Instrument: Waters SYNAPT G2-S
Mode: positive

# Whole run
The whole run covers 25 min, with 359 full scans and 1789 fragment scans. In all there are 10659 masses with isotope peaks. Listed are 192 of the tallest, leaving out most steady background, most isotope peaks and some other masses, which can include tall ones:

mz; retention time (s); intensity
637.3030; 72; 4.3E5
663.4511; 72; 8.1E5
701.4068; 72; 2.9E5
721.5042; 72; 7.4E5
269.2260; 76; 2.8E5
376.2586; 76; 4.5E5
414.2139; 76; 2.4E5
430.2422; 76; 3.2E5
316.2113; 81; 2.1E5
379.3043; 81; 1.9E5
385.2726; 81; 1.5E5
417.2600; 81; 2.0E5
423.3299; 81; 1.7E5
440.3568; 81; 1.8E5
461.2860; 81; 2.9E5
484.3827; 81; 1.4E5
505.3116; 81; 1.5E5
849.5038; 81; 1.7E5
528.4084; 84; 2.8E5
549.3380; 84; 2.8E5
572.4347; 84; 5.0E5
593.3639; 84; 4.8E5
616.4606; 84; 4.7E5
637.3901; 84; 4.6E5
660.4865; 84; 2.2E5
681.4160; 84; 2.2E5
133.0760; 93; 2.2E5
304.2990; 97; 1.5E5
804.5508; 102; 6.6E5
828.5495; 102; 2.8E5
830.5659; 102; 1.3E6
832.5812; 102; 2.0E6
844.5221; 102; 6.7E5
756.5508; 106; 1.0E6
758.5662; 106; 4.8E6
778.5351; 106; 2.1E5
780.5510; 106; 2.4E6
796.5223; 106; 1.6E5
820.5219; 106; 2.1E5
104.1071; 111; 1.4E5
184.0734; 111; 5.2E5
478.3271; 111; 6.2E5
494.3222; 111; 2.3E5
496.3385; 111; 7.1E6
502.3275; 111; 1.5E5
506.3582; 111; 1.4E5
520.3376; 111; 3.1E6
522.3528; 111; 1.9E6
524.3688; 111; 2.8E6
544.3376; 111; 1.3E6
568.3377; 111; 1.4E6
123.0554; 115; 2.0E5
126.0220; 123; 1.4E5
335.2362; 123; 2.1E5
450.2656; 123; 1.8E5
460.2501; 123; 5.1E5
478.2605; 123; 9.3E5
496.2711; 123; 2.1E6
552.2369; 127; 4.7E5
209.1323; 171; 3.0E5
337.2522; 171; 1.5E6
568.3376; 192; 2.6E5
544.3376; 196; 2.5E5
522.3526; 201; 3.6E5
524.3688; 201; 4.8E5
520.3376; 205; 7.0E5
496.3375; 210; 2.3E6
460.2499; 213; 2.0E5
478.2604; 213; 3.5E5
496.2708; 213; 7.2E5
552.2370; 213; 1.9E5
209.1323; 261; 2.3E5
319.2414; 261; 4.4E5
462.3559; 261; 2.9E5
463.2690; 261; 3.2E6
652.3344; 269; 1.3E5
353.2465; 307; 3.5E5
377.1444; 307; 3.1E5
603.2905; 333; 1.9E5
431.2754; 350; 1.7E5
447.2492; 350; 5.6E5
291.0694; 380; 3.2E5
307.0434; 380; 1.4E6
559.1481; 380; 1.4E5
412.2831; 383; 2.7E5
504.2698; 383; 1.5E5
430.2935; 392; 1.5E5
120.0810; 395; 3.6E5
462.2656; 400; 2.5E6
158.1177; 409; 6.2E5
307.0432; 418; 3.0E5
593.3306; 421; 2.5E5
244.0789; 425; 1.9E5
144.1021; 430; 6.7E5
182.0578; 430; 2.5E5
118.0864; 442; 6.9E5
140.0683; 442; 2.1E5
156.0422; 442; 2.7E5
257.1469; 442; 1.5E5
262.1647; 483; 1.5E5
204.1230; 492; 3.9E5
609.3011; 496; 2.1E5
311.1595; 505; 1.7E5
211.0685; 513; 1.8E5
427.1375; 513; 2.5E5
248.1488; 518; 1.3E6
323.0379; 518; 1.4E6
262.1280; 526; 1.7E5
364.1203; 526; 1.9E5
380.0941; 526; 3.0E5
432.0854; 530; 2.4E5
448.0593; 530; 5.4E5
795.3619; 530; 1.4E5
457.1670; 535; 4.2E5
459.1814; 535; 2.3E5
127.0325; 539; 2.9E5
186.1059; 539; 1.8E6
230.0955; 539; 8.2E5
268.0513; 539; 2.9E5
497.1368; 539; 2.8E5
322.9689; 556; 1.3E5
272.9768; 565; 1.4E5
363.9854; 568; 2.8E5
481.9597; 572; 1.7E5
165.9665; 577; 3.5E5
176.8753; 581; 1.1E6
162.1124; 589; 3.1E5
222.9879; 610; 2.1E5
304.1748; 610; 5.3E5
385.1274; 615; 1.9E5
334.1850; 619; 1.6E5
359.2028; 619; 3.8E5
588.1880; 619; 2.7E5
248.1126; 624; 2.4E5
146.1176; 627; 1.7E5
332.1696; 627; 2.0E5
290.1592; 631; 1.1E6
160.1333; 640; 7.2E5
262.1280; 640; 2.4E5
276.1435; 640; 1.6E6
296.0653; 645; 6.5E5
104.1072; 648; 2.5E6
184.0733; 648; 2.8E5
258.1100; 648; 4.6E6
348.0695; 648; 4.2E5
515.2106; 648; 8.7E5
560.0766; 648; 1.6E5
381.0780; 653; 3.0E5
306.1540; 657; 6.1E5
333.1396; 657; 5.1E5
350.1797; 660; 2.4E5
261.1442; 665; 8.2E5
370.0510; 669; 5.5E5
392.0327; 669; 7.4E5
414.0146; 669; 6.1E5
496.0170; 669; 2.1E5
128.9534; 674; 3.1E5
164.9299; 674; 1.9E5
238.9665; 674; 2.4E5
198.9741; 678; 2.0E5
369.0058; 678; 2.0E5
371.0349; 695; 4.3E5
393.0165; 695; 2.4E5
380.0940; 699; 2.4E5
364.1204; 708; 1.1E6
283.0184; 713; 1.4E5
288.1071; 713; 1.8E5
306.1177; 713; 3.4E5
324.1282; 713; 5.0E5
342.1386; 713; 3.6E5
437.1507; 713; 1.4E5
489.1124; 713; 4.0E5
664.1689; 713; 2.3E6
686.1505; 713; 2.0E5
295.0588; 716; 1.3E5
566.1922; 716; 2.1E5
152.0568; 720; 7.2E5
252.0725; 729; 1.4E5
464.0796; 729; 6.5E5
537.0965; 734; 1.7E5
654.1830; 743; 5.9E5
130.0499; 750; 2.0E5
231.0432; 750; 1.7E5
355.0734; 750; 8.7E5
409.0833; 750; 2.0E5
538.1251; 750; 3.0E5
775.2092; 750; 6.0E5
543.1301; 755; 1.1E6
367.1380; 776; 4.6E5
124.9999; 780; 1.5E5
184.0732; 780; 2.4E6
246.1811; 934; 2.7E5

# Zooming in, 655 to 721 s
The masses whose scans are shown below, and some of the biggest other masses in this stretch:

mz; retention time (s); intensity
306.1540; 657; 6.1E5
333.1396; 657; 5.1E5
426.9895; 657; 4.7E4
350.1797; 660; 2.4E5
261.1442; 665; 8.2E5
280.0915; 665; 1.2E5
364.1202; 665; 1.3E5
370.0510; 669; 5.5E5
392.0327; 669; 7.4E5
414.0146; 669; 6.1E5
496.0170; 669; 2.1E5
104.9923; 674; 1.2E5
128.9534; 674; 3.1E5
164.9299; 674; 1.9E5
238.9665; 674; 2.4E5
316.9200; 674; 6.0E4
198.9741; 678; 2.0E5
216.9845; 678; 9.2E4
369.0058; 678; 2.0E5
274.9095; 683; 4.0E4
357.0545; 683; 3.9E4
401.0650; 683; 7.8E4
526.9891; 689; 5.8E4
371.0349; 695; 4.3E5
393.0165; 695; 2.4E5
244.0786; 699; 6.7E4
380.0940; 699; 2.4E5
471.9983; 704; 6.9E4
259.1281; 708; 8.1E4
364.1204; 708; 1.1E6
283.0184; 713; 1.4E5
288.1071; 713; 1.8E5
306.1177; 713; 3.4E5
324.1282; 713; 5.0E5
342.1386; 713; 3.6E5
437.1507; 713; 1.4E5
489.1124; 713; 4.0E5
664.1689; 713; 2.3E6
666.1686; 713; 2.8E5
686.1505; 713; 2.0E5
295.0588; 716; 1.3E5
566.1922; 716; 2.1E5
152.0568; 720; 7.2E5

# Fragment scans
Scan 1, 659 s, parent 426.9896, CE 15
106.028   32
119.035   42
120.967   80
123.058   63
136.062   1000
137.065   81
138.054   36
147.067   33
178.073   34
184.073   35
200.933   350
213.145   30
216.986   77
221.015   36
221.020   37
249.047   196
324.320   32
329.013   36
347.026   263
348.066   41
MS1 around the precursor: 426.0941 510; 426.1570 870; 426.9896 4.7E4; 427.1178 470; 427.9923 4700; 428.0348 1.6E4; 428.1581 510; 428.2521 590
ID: Tentatively Uridine 5'-diphosphate, O=c1ccn(C2OC(COP(=O)(O)OP(=O)(O)O)C(O)C2O)c(=O)[nH]1 (C9H14N2O12P2, [M+Na]+).
Peak formulas, by exact mass: m/z 347.026 C9H13N2NaO9P+
Structure candidates for C9H14N2O12P2 [M+Na]+, most likely first: Uridine 5'-diphosphate, O=c1ccn(C2OC(COP(=O)(O)OP(=O)(O)O)C(O)C2O)c(=O)[nH]1: 57%; something else: 43%

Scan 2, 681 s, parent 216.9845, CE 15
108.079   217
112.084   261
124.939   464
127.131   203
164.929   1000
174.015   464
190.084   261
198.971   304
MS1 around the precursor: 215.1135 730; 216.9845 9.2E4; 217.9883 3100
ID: Likely inorganic or metal-containing ion. This scan alone may not settle the call.

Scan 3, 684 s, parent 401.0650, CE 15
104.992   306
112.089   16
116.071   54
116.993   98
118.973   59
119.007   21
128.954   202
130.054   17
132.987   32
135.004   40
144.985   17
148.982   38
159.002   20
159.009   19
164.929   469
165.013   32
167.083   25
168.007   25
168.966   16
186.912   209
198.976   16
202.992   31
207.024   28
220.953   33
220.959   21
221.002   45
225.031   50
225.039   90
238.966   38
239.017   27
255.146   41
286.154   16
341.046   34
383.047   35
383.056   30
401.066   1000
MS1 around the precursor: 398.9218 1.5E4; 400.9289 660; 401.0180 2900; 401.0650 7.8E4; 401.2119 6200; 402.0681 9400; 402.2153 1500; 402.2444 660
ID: Likely inorganic or metal-containing ion. This scan alone may not settle the call.

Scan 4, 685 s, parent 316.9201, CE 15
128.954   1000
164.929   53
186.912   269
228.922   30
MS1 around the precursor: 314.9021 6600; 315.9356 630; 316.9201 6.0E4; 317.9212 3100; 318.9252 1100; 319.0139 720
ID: Likely inorganic or metal-containing ion.

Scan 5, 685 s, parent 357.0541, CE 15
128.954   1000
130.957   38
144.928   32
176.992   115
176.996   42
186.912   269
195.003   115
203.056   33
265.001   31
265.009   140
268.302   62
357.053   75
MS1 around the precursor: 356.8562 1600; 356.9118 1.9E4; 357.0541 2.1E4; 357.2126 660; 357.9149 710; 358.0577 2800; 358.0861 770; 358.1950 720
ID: Likely inorganic or metal-containing ion. The spectrum may be mixed.

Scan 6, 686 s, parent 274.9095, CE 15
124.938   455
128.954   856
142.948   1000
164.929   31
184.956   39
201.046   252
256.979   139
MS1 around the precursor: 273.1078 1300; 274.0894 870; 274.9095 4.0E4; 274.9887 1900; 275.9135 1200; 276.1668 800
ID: Likely inorganic or metal-containing ion.

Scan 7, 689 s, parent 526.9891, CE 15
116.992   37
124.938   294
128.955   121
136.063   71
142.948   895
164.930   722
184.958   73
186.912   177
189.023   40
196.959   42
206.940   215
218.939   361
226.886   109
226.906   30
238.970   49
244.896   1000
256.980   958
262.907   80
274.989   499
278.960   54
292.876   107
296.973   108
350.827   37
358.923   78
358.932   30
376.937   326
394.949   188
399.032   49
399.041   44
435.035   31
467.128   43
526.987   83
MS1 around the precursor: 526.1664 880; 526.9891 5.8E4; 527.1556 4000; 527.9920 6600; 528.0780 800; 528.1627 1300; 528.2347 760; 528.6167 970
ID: Likely inorganic or metal-containing ion.

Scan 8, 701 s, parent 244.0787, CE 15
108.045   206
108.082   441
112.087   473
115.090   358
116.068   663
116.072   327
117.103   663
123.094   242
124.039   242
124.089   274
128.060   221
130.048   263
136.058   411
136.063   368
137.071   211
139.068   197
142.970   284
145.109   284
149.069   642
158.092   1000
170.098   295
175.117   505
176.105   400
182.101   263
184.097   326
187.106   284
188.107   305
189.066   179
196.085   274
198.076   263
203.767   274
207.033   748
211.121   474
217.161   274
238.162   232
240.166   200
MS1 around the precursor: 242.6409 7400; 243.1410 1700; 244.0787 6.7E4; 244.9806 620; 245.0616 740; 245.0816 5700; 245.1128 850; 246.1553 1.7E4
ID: By mass alone: 108.045 C6H6NO+.

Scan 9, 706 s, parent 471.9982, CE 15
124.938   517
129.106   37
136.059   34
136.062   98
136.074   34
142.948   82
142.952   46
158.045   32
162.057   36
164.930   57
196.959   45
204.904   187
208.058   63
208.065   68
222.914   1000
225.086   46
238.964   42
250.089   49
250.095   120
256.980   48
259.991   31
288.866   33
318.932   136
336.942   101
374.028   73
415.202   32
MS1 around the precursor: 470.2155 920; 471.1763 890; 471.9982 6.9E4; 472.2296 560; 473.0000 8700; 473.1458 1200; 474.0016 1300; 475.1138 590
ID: Likely inorganic or metal-containing ion.

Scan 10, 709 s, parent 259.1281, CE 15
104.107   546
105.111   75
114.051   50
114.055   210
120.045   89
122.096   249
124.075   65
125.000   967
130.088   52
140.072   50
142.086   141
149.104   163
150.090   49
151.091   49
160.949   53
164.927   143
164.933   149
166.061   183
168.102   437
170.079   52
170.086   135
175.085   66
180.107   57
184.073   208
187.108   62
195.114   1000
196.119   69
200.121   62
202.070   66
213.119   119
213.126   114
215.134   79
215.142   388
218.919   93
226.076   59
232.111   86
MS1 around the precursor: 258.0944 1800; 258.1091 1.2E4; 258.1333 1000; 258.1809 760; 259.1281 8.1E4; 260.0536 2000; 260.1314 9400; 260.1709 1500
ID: Composition C11H19N2O5+; not identified further. This scan alone may not settle the call.

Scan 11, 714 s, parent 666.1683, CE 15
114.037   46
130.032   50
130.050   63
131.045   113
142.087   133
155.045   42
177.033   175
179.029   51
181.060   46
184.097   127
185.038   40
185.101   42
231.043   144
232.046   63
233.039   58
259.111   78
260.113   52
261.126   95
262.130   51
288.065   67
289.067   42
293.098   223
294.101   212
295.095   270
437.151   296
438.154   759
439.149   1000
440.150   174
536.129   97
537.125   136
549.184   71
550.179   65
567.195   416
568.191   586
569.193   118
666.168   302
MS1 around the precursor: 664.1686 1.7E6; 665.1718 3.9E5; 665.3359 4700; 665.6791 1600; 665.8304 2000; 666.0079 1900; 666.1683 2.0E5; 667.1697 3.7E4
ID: By mass alone: 142.087 C7H12NO2+, 130.050 C5H8NO3+.

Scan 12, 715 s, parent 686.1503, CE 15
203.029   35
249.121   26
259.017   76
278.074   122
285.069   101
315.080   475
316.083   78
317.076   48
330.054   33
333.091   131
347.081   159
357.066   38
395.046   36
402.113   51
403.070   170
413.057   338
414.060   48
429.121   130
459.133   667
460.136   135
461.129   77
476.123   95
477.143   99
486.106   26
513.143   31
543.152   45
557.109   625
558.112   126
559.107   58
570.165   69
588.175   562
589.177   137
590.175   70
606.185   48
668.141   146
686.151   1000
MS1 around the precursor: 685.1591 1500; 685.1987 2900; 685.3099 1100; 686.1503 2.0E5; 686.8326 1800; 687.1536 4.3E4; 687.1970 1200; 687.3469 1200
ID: Precursor loses H2O to 668.141, H3PO4 to 588.175, C5H7NO3 to 557.109.

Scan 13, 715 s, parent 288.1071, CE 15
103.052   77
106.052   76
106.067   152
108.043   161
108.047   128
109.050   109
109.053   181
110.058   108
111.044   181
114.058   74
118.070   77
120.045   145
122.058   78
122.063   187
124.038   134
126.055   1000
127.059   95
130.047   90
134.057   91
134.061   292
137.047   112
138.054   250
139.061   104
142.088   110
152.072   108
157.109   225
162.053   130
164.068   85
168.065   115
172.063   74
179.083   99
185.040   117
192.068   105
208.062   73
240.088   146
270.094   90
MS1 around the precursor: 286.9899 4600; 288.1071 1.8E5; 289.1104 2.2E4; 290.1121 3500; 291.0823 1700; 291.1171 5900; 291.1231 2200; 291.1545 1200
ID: Best ion formula, uncertain: C12H18NO7+.
Peak formulas, by exact mass: m/z 109.050 C3H9O4+; m/z 111.044 C6H7O2+; m/z 120.045 C7H6NO+; m/z 126.055 C6H8NO2+; m/z 134.061 C8H8NO+; m/z 137.047 C7H7NO2+•; m/z 138.054 C7H8NO2+; m/z 168.065 C8H10NO3+; m/z 240.088 C11H14NO5+

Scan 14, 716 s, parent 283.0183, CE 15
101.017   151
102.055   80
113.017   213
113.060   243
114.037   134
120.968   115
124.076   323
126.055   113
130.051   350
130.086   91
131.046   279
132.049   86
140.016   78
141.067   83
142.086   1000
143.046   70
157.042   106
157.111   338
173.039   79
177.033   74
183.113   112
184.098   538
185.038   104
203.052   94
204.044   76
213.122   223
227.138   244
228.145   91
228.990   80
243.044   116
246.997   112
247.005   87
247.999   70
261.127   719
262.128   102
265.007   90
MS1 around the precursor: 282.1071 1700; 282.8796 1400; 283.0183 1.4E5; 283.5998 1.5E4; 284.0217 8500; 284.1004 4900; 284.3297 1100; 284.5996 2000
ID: Best ion formula, uncertain: C6H13NaO9P+. This scan alone may not settle the call. Some main peaks are unassigned, so the spectrum may be mixed.

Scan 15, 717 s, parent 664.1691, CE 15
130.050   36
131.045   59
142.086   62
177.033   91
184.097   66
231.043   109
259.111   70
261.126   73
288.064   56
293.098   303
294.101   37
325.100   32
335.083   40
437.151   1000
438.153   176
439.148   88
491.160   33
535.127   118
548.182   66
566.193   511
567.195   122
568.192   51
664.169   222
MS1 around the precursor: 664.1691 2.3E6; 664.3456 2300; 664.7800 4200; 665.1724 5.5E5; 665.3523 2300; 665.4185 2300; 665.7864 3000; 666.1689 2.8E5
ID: Precursor loses H3PO4 to 566.193, C5H7NO3 to 535.127.

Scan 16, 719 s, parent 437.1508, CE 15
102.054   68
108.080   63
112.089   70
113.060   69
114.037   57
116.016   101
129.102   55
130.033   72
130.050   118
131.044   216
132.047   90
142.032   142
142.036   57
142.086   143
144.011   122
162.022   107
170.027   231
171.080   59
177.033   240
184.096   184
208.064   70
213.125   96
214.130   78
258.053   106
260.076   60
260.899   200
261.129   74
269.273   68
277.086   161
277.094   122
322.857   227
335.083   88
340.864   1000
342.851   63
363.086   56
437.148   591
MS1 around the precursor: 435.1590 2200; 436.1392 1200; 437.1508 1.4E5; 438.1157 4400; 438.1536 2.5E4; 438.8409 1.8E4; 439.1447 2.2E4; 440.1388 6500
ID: By mass alone: 130.050 C5H8NO3+, 113.060 C6H9O2+, 102.054 C4H8NO2+.

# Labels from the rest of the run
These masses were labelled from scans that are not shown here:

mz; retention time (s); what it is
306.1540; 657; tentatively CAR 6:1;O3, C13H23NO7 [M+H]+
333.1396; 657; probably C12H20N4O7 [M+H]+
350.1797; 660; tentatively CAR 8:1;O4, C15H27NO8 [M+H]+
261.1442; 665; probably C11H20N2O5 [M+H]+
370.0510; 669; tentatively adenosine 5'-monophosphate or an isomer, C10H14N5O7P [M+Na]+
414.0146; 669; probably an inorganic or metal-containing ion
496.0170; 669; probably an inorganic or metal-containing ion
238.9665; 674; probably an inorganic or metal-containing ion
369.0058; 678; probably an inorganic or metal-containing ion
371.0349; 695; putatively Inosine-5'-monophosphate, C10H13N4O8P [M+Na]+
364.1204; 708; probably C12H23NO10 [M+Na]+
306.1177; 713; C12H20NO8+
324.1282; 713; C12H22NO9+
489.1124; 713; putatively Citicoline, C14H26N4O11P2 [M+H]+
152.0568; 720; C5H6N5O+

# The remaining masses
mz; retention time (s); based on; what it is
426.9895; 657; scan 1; tentatively Uridine 5'-diphosphate, C9H14N2O12P2 [M+Na]+
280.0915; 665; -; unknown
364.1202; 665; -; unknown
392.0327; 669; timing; probably [M+2Na-H]+ of the molecule that gives 370.0510 (tentatively adenosine 5'-monophosphate or an isomer)
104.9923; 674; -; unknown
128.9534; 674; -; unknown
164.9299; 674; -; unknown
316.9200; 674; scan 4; probably an inorganic or metal-containing ion
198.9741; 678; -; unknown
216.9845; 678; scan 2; probably an inorganic or metal-containing ion
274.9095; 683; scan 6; probably an inorganic or metal-containing ion
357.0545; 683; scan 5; probably an inorganic or metal-containing ion
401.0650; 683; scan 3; probably an inorganic or metal-containing ion
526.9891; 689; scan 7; probably an inorganic or metal-containing ion
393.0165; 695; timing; probably [M+2Na-H]+ of the molecule that gives 371.0349 (putatively Inosine-5'-monophosphate)
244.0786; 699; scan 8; unknown
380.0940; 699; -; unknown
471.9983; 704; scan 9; probably an inorganic or metal-containing ion
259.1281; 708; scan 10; probably C11H19N2O5+
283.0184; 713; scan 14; tentatively C6H13NaO9P+ (the spectrum may be mixed)
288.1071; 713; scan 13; tentatively C12H18NO7+
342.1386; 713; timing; probably [M+H]+ of the molecule that gives 364.1204 (C12H23NO10)
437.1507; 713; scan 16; unknown
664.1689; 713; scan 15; unknown
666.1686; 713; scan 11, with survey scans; probably an isotope peak of 664.1689
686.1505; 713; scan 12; unknown
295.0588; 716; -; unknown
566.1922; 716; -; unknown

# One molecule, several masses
- At 669 s, 2 masses probably come from one molecule, tentatively adenosine 5'-monophosphate or an isomer (C10H14N5O7P): 370.0510 [M+Na]+ and 392.0327 [M+2Na-H]+.
- At 695 s, 2 masses probably come from one molecule, putatively Inosine-5'-monophosphate (C10H13N4O8P): 371.0349 [M+Na]+ and 393.0165 [M+2Na-H]+.
- At 708 s, 2 masses probably come from one molecule, C12H23NO10: 364.1204 [M+Na]+ and 342.1386 [M+H]+.